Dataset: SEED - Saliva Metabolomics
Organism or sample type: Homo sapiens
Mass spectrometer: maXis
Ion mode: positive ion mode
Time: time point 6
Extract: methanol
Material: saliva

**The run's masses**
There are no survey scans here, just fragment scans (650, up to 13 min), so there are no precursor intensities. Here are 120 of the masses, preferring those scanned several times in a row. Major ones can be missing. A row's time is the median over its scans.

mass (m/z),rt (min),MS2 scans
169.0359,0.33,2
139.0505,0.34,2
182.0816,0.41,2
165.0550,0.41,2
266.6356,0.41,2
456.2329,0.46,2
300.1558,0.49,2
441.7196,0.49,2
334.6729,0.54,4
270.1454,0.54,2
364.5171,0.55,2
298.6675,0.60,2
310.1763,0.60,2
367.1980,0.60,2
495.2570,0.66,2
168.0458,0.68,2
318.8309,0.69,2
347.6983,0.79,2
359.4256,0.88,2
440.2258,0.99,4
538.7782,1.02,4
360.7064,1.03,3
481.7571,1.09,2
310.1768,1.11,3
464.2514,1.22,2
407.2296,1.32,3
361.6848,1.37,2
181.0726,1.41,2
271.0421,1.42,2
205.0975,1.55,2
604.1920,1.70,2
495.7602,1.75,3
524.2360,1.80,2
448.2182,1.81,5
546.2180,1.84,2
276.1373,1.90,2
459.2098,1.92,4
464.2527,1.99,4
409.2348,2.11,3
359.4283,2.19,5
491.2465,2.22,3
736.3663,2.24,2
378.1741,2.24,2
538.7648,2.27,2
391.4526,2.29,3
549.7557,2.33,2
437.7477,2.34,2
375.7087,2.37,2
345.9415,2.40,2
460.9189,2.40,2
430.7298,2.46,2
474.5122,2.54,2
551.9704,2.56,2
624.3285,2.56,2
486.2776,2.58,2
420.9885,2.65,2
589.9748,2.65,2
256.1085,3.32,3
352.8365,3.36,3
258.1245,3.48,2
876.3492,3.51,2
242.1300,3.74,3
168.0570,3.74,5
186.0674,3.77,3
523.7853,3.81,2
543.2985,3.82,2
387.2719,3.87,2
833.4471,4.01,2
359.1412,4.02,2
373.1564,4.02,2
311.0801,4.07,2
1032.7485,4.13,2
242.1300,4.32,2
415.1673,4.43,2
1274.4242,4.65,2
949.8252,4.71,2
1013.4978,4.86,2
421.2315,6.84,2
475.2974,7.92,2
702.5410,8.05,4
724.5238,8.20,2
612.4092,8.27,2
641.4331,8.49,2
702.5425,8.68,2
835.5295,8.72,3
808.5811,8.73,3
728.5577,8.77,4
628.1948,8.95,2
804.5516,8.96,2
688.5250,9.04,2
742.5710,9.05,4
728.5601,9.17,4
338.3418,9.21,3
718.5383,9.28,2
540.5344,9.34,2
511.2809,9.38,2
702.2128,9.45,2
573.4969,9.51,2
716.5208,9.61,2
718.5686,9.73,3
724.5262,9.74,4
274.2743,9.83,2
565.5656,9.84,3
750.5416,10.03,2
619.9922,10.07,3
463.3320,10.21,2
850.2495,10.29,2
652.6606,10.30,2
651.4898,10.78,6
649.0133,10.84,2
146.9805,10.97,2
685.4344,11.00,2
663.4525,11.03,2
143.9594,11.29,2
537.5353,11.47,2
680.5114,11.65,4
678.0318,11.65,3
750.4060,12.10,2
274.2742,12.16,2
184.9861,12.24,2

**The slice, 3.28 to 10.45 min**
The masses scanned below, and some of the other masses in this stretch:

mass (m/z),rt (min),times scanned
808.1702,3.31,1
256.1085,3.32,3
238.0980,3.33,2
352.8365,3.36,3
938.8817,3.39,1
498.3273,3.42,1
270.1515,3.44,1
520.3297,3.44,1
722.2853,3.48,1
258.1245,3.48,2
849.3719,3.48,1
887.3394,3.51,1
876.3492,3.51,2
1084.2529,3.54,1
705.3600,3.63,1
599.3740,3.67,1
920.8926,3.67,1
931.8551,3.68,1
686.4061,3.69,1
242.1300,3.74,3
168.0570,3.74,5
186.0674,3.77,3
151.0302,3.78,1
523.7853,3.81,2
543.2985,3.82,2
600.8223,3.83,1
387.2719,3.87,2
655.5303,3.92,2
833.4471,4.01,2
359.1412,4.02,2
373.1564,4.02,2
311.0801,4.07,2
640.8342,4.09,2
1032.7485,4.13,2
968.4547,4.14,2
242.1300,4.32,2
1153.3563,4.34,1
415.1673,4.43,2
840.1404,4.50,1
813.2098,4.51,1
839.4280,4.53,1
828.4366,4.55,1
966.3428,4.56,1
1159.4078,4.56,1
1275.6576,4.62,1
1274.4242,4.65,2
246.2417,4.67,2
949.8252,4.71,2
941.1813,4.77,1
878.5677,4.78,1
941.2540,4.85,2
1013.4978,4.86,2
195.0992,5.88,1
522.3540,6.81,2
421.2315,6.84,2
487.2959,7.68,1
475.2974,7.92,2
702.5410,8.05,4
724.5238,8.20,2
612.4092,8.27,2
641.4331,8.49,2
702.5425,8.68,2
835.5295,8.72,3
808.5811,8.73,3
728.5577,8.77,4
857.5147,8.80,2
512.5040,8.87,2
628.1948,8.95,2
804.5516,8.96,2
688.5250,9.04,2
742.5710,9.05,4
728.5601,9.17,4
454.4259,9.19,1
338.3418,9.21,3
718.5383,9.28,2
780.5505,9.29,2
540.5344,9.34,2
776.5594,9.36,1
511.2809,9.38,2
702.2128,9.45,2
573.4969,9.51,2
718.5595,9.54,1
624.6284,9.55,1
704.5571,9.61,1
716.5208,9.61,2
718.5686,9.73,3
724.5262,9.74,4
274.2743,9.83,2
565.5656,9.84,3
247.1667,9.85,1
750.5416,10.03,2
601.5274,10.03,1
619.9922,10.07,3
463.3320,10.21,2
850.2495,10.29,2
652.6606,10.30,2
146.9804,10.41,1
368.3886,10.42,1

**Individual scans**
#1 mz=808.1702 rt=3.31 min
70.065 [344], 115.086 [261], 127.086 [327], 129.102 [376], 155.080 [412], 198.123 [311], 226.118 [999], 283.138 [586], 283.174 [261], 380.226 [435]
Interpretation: Low-mass fragments fit 115.086 C5H11N2O+, 70.065 C4H8N+. Possible markers: 70.065 (proline immonium).

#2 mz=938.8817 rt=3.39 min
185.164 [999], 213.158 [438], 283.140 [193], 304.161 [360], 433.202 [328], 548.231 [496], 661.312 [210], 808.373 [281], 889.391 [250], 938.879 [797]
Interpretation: No annotation.

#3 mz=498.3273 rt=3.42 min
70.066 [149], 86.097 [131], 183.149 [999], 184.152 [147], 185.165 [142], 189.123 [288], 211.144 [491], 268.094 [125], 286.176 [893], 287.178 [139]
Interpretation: Likely formula C24H43N5O6 ([M+H]+, ion C24H44N5O6+). Likely class: Polypeptides.
Peak formulas, by exact mass: m/z 70.066 C4H8N+; m/z 86.097 C5H12N+; m/z 183.149 C10H19N2O+; m/z 185.165 C10H21N2O+; m/z 189.123 C8H17N2O3+; m/z 211.144 C11H19N2O2+; m/z 268.094 C11H14N3O5+

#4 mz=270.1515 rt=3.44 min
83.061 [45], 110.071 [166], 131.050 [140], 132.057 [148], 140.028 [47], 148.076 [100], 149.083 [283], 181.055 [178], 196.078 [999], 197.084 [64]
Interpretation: Likely formula C14H23NO2S ([M+H]+, ion C14H24NO2S+).
Peak formulas, by exact mass: m/z 131.050 C9H7O+; m/z 148.076 C9H10NO+; m/z 196.078 C10H14NOS+ (C4H10O lost)

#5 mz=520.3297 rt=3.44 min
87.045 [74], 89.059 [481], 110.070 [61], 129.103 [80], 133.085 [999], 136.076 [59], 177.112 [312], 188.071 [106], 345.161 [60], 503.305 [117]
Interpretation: Level 3: C22H46O12 | [M+NH4]+ | undecaethylene glycol or isomer | C(COCCOCCO)OCCOCCOCCOCCOCCOCCOCCOCCO.
Peak formulas, by exact mass: m/z 87.045 C4H7O2+; m/z 89.059 C4H9O2+; m/z 133.085 C6H13O3+; m/z 177.112 C8H17O4+; m/z 503.305 C22H47O12+ (NH3 lost)

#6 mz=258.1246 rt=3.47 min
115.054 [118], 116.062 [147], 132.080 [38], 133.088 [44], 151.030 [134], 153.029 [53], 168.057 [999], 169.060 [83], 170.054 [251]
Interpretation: Likely formula C13H20ClNO2 ([M+H]+, ion C13H21ClNO2+).
Peak formulas, by exact mass: m/z 115.054 C9H7+; m/z 168.057 C9H11ClN+ (C4H10O2 lost)
Possible structures for C13H20ClNO2 [M+H]+ (probability): CC(NC(C)(C)CO)C(O)c1cccc(Cl)c1: 0.39; something else: 0.61

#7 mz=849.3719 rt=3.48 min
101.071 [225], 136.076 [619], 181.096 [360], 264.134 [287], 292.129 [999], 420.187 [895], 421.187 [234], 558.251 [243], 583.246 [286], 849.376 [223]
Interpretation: Likely formula C41H52N8O12 ([M+H]+, ion C41H53N8O12+). Likely class: Polypeptides.
Peak formulas, by exact mass: m/z 101.071 C4H9N2O+; m/z 136.076 C8H10NO+; m/z 849.376 C41H53N8O12+ (precursor)
Possible structures for C41H52N8O12 [M+H]+ (probability): CC(O)C(NC(=O)C(Cc1ccc(O)cc1)NC(=O)C(CCC(N)=O)NC(=O)C(CCC(N)=O)NC(=O)C(N)Cc1ccc(O)cc1)C(=O)NC(Cc1ccccc1)C(=O)O (in silico): 0.19; something else: 0.81

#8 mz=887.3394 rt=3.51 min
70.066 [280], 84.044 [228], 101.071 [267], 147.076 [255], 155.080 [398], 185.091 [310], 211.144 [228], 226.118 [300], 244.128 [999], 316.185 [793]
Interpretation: Low-mass fragments fit 101.071 C4H9N2O+, 70.066 C4H8N+. Possible markers: 70.066 (proline immonium).

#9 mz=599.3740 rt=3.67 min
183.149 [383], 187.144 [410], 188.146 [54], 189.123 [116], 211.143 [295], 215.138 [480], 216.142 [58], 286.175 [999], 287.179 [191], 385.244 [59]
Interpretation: Likely formula C28H50N6O8 ([M+H]+, ion C28H51N6O8+).
Peak formulas, by exact mass: m/z 183.149 C10H19N2O+; m/z 187.144 C9H19N2O2+; m/z 189.123 C8H17N2O3+

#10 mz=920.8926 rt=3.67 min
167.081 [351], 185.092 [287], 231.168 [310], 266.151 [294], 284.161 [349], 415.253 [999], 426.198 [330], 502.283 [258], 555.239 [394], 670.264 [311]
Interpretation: Unknown.

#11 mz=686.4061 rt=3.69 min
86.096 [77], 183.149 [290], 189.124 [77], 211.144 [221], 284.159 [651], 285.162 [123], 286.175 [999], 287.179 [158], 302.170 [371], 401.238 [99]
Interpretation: Likely formula C31H55N7O10 ([M+H]+, ion C31H56N7O10+). Likely class: Carboxylic acids and derivatives.
Peak formulas, by exact mass: m/z 86.096 C5H12N+; m/z 183.149 C10H19N2O+; m/z 189.124 C8H17N2O3+; m/z 211.144 C11H19N2O2+

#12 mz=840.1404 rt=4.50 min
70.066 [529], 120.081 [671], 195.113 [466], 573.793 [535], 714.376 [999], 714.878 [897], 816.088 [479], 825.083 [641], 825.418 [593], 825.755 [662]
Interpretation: Low-mass fragments fit 70.066 C4H8N+. Possible markers: 70.066 (proline immonium).

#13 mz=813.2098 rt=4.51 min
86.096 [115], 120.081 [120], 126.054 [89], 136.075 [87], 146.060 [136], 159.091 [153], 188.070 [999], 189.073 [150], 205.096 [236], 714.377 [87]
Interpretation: Low-mass fragments fit 86.096 C5H12N+.

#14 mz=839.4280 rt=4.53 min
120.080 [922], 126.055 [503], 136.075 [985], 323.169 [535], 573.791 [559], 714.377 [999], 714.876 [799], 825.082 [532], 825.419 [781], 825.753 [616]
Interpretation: No annotation.

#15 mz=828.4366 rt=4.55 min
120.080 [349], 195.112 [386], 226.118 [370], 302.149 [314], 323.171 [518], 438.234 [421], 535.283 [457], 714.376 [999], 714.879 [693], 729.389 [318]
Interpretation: Unassigned.

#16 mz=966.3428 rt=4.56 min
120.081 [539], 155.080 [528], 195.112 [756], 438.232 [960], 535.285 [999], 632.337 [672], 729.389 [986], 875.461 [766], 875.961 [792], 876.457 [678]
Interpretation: No confident match or formula.

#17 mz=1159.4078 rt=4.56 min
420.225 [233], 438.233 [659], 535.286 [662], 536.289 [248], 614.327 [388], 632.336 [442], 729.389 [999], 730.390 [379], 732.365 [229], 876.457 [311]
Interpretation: Not annotated.

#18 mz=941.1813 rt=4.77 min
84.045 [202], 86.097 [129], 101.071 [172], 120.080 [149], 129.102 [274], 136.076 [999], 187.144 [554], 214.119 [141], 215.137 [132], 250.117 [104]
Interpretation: Low-mass fragments fit 101.071 C4H9N2O+, 86.097 C5H12N+.

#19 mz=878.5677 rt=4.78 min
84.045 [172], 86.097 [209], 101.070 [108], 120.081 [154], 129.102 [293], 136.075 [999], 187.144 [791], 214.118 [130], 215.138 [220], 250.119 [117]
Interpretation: Low-mass fragments fit 101.070 C4H9N2O+, 86.097 C5H12N+. Possible markers: 86.097 (leucine or isoleucine immonium).

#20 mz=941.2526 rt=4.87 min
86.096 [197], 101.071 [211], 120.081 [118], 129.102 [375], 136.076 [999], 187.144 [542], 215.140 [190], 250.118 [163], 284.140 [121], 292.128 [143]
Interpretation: Low-mass fragments fit 101.071 C4H9N2O+, 86.096 C5H12N+. Possible markers: 86.096 (leucine or isoleucine immonium).

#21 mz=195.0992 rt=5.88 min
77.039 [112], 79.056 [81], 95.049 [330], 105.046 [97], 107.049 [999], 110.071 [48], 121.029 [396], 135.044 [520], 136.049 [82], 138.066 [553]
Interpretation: Best ion formula, uncertain: C11H15O3+.
Peak formulas, by exact mass: m/z 77.039 C6H5+; m/z 79.056 C6H7+; m/z 95.049 C6H7O+; m/z 107.049 C7H7O+ (C4H8O2 lost); m/z 121.029 C7H5O2+ (C4H10O lost); m/z 135.044 C8H7O2+ (C3H8O lost)

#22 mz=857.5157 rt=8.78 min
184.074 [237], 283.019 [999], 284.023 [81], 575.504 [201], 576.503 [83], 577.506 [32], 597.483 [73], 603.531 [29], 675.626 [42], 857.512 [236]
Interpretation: A weak lead: PI 34:2, C43H79O13P, [M+Na]+. Another ion of the same compound would help confirm this.

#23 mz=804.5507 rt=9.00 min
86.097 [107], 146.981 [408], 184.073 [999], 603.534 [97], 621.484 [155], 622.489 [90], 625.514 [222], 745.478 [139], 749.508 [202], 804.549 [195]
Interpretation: Probably PC 38:7, C46H78NO8P, as [M+H]+. A better scan would help confirm this.
Peak formulas, by exact mass: m/z 86.097 C5H12N+; m/z 184.073 C5H15NO4P+; m/z 745.478 C43H70O8P+ (C3H9N lost); m/z 749.508 C43H74O8P+ (C3H5N lost); m/z 804.549 C46H79NO8P+ (precursor)

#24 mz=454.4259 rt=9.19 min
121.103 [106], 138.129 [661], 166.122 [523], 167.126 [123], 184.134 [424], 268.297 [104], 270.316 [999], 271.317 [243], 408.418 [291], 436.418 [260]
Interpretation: Tentatively 10-(octadecylamino)-10-oxodecanoic acid, CCCCCCCCCCCCCCCCCCNC(=O)CCCCCCCCC(=O)O or a related isomer (C28H55NO3, [M+H]+). Likely class: Fatty Acyls.
Peak formulas, by exact mass: m/z 138.129 C9H16N+; m/z 166.122 C10H16NO+; m/z 184.134 C10H18NO2+; m/z 270.316 C18H40N+; m/z 408.418 C27H54NO+ (CH2O2 lost); m/z 436.418 C28H54NO2+ (H2O lost)

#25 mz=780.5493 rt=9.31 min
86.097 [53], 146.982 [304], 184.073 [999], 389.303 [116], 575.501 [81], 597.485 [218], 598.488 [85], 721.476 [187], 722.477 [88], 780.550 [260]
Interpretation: Best ion formula, uncertain: C42H80NNaO8P+. Likely class: Glycerophospholipids.
Peak formulas, by exact mass: m/z 86.097 C5H12N+; m/z 146.982 C2H5NaO4P+; m/z 721.476 C39H71NaO8P+ (C3H9N lost); m/z 780.550 C42H80NNaO8P+ (precursor)

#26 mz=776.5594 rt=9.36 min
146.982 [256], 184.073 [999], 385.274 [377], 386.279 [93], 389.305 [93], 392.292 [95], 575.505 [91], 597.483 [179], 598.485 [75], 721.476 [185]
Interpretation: Best ion formula, uncertain: C45H79NO7P+.
Peak formulas, by exact mass: m/z 184.073 C5H15NO4P+; m/z 389.305 C25H41O3+; m/z 575.505 C37H67O4+

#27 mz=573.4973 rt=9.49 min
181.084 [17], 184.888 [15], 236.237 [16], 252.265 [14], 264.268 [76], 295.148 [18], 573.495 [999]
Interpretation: Best ion formula, uncertain: C36H65N2O3+.
Peak formulas, by exact mass: m/z 236.237 C16H30N+; m/z 264.268 C18H34N+; m/z 573.495 C36H65N2O3+ (precursor)

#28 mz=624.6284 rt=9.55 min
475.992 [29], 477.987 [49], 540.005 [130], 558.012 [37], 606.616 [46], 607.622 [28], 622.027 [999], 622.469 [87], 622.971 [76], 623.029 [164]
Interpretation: Best ion formula, uncertain: C40H82NO3+. Much of the strong signal is not assigned to this ion.

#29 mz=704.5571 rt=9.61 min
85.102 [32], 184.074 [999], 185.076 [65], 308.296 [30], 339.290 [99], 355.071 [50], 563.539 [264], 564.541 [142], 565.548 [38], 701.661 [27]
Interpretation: Best ion formula, uncertain: C39H79NO7P+.
Peak formulas, by exact mass: m/z 184.074 C5H15NO4P+; m/z 339.290 C21H39O3+; m/z 563.539 C37H71O3+

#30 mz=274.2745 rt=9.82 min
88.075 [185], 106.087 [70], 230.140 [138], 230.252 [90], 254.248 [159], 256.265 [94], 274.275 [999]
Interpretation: Tentatively Lauryldiethanolamine, CCCCCCCCCCCCN(CCO)CCO or a related isomer (C16H35NO2, [M+H]+).

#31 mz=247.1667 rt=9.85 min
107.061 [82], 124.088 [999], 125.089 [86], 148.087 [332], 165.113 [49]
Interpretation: Best ion formula, uncertain: C12H19N6+.
Peak formulas, by exact mass: m/z 107.061 C6H7N2+; m/z 124.088 C6H10N3+; m/z 148.087 C8H10N3+ (C4H9N3 lost); m/z 165.113 C8H13N4+ (C4H6N2 lost)

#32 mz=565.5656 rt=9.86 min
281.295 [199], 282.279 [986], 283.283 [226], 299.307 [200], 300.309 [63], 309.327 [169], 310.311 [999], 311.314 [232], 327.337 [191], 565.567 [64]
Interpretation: [M+H]+ of C36H72N2O2; probably N-[2-(hexadecanoylamino)ethyl]octadecanamide, CCCCCCCCCCCCCCCCCC(=O)NCCNC(=O)CCCCCCCCCCCCCCC or a near isomer. Likely class: Fatty Acyls.
Peak formulas, by exact mass: m/z 281.295 C18H37N2+; m/z 282.279 C18H36NO+; m/z 299.307 C18H39N2O+; m/z 309.327 C20H41N2+; m/z 310.311 C20H40NO+; m/z 327.337 C20H43N2O+; m/z 565.567 C36H73N2O2+ (precursor)

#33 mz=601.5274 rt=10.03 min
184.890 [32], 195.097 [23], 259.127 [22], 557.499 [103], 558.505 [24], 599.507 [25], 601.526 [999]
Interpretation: Reads as inorganic or metal-containing ion. A better scan would help confirm this.

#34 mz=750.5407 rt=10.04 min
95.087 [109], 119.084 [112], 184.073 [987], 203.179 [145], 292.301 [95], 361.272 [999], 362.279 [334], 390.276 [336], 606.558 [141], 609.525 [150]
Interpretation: The ion is C43H77NO7P+. Likely class: Glycerophospholipids. A better scan would help confirm this.
Peak formulas, by exact mass: m/z 95.087 C7H11+; m/z 119.084 C9H11+; m/z 184.073 C5H15NO4P+; m/z 203.179 C15H23+; m/z 292.301 C20H38N+; m/z 361.272 C23H37O3+; m/z 362.279 C19H41NO3P+; m/z 606.558 C42H72NO+; m/z 609.525 C41H69O3+

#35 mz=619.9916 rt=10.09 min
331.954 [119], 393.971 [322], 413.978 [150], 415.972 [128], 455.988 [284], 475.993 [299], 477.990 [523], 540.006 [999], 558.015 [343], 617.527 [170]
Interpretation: Reads as inorganic or metal-containing ion.

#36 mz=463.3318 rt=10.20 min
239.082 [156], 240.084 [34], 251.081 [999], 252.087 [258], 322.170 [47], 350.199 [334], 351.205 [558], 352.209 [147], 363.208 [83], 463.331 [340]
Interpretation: Tentatively 1,4-bis(octylamino)anthracene-9,10-dione, CCCCCCCCNc1ccc(NCCCCCCCC)c2c1C(=O)c1ccccc1C2=O or a related isomer (C30H42N2O2, [M+H]+). Likely class: Anthracenes.
Peak formulas, by exact mass: m/z 239.082 C14H11N2O2+; m/z 251.081 C15H11N2O2+; m/z 351.205 C22H27N2O2+; m/z 363.208 C23H27N2O2+; m/z 463.331 C30H43N2O2+ (precursor)
Possible structures for C30H42N2O2 [M+H]+ (probability): 1,4-bis(octylamino)anthracene-9,10-dione, CCCCCCCCNc1ccc(NCCCCCCCC)c2c1C(=O)c1ccccc1C2=O: 0.26; 1,4-bis(2-ethylhexylamino)anthracene-9,10-dione, CCCCC(CC)CNc1ccc(NCC(CC)CCCC)c2c1C(=O)c1ccccc1C2=O: 0.26; something else: 0.48

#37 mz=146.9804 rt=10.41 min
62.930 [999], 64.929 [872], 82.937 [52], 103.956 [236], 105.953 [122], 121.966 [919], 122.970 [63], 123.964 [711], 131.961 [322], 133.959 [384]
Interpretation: Reads as inorganic or metal-containing ion.

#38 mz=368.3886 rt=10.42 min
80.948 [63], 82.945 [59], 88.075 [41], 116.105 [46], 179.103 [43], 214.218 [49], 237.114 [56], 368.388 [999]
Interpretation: Best ion formula, uncertain: C24H50NO+. A better scan would help confirm this.

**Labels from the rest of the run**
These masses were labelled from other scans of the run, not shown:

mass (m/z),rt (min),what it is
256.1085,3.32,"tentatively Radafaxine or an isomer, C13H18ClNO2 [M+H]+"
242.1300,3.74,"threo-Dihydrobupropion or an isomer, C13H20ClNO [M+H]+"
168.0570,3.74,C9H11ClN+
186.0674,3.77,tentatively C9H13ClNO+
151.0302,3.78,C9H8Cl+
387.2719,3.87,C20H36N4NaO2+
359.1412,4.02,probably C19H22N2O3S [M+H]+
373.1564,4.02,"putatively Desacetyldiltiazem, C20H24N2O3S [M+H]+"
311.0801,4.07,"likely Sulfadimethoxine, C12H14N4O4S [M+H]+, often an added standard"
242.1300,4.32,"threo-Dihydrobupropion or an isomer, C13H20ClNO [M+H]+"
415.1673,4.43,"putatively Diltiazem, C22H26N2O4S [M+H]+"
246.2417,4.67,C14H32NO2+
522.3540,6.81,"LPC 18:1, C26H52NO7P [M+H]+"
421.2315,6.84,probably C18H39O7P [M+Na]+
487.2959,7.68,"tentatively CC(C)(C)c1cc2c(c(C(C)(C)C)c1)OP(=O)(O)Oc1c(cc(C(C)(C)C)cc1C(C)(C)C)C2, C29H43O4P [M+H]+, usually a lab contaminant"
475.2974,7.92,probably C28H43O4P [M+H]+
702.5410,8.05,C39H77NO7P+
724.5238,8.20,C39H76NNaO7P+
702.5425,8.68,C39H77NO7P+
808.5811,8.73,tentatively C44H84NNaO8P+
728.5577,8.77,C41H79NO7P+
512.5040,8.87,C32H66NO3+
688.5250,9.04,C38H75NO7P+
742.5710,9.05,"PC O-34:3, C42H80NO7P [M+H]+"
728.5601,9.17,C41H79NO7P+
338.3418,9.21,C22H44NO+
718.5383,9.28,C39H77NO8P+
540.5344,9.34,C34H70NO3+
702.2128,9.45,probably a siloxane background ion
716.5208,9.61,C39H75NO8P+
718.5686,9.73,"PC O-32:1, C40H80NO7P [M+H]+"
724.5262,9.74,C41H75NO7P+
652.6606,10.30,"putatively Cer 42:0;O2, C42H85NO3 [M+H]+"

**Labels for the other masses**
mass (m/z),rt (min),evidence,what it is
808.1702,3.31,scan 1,unlabelled
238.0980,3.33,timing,probably [M+H-H2O]+ of the molecule that gives 256.1085 (tentatively Radafaxine or an isomer)
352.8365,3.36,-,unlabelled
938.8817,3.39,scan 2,unlabelled
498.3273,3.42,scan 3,probably C24H43N5O6 [M+H]+
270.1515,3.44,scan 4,probably C14H23NO2S [M+H]+
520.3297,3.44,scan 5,"tentatively undecaethylene glycol or an isomer, C22H46O12 [M+NH4]+, usually a lab contaminant"
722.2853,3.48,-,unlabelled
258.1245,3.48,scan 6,probably C13H20ClNO2 [M+H]+
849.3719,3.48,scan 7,probably C41H52N8O12 [M+H]+
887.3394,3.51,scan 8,unlabelled
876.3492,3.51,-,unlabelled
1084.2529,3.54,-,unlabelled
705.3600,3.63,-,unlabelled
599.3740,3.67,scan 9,probably C28H50N6O8 [M+H]+
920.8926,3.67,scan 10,unlabelled
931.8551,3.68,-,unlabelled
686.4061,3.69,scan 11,probably C31H55N7O10 [M+H]+
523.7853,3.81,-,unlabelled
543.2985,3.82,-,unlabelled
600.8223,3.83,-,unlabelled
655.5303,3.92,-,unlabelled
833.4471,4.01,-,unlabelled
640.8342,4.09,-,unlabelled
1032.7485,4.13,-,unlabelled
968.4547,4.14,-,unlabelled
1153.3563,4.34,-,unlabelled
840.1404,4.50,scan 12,unlabelled
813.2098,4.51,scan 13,unlabelled
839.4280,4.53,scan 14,unlabelled
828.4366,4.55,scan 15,unlabelled
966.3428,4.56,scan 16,unlabelled
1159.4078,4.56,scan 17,unlabelled
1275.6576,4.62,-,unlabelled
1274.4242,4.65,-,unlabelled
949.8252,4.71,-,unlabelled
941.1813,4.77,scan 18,unlabelled
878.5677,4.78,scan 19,unlabelled
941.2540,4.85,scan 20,unlabelled
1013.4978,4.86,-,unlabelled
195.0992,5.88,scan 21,tentatively C11H15O3+
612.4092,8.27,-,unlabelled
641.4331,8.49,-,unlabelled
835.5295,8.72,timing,probably [M+H]+ of the molecule that gives 857.5147 (tentatively PI 34:2)
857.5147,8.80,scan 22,"tentatively PI 34:2, C43H79O13P [M+Na]+"
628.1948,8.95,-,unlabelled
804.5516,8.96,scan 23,"likely PC 38:7, C46H78NO8P [M+H]+"
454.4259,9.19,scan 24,"tentatively 10-(octadecylamino)-10-oxodecanoic acid or an isomer, C28H55NO3 [M+H]+, usually a lab contaminant"
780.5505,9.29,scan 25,tentatively C42H80NNaO8P+
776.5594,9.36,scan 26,tentatively C45H79NO7P+
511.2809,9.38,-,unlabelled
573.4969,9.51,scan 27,tentatively C36H65N2O3+
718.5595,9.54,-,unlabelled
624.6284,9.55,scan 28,tentatively C40H82NO3+ (the spectrum may be mixed)
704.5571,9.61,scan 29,tentatively C39H79NO7P+
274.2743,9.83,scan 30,"tentatively Lauryldiethanolamine or an isomer, C16H35NO2 [M+H]+, usually a lab contaminant"
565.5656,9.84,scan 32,"likely N-[2-(hexadecanoylamino)ethyl]octadecanamide or an isomer, C36H72N2O2 [M+H]+, usually a lab contaminant"
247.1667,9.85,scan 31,tentatively C12H19N6+
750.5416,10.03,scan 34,probably C43H77NO7P+
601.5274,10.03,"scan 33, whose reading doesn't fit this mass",unlabelled
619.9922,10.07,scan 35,probably an inorganic or metal-containing ion
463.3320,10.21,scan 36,"tentatively 1,4-bis(octylamino)anthracene-9,10-dione or an isomer, C30H42N2O2 [M+H]+, usually a lab contaminant"
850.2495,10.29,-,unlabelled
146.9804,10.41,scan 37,probably an inorganic or metal-containing ion
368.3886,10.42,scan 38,tentatively C24H50NO+

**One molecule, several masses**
- At 3.32 min, 2 masses probably come from one molecule, tentatively Radafaxine or an isomer (C13H18ClNO2): 256.1085 [M+H]+ and 238.0980 [M+H-H2O]+.
- At 8.80 min, 2 masses probably come from one molecule, tentatively PI 34:2 (C43H79O13P): 857.5147 [M+Na]+ and 835.5295 [M+H]+.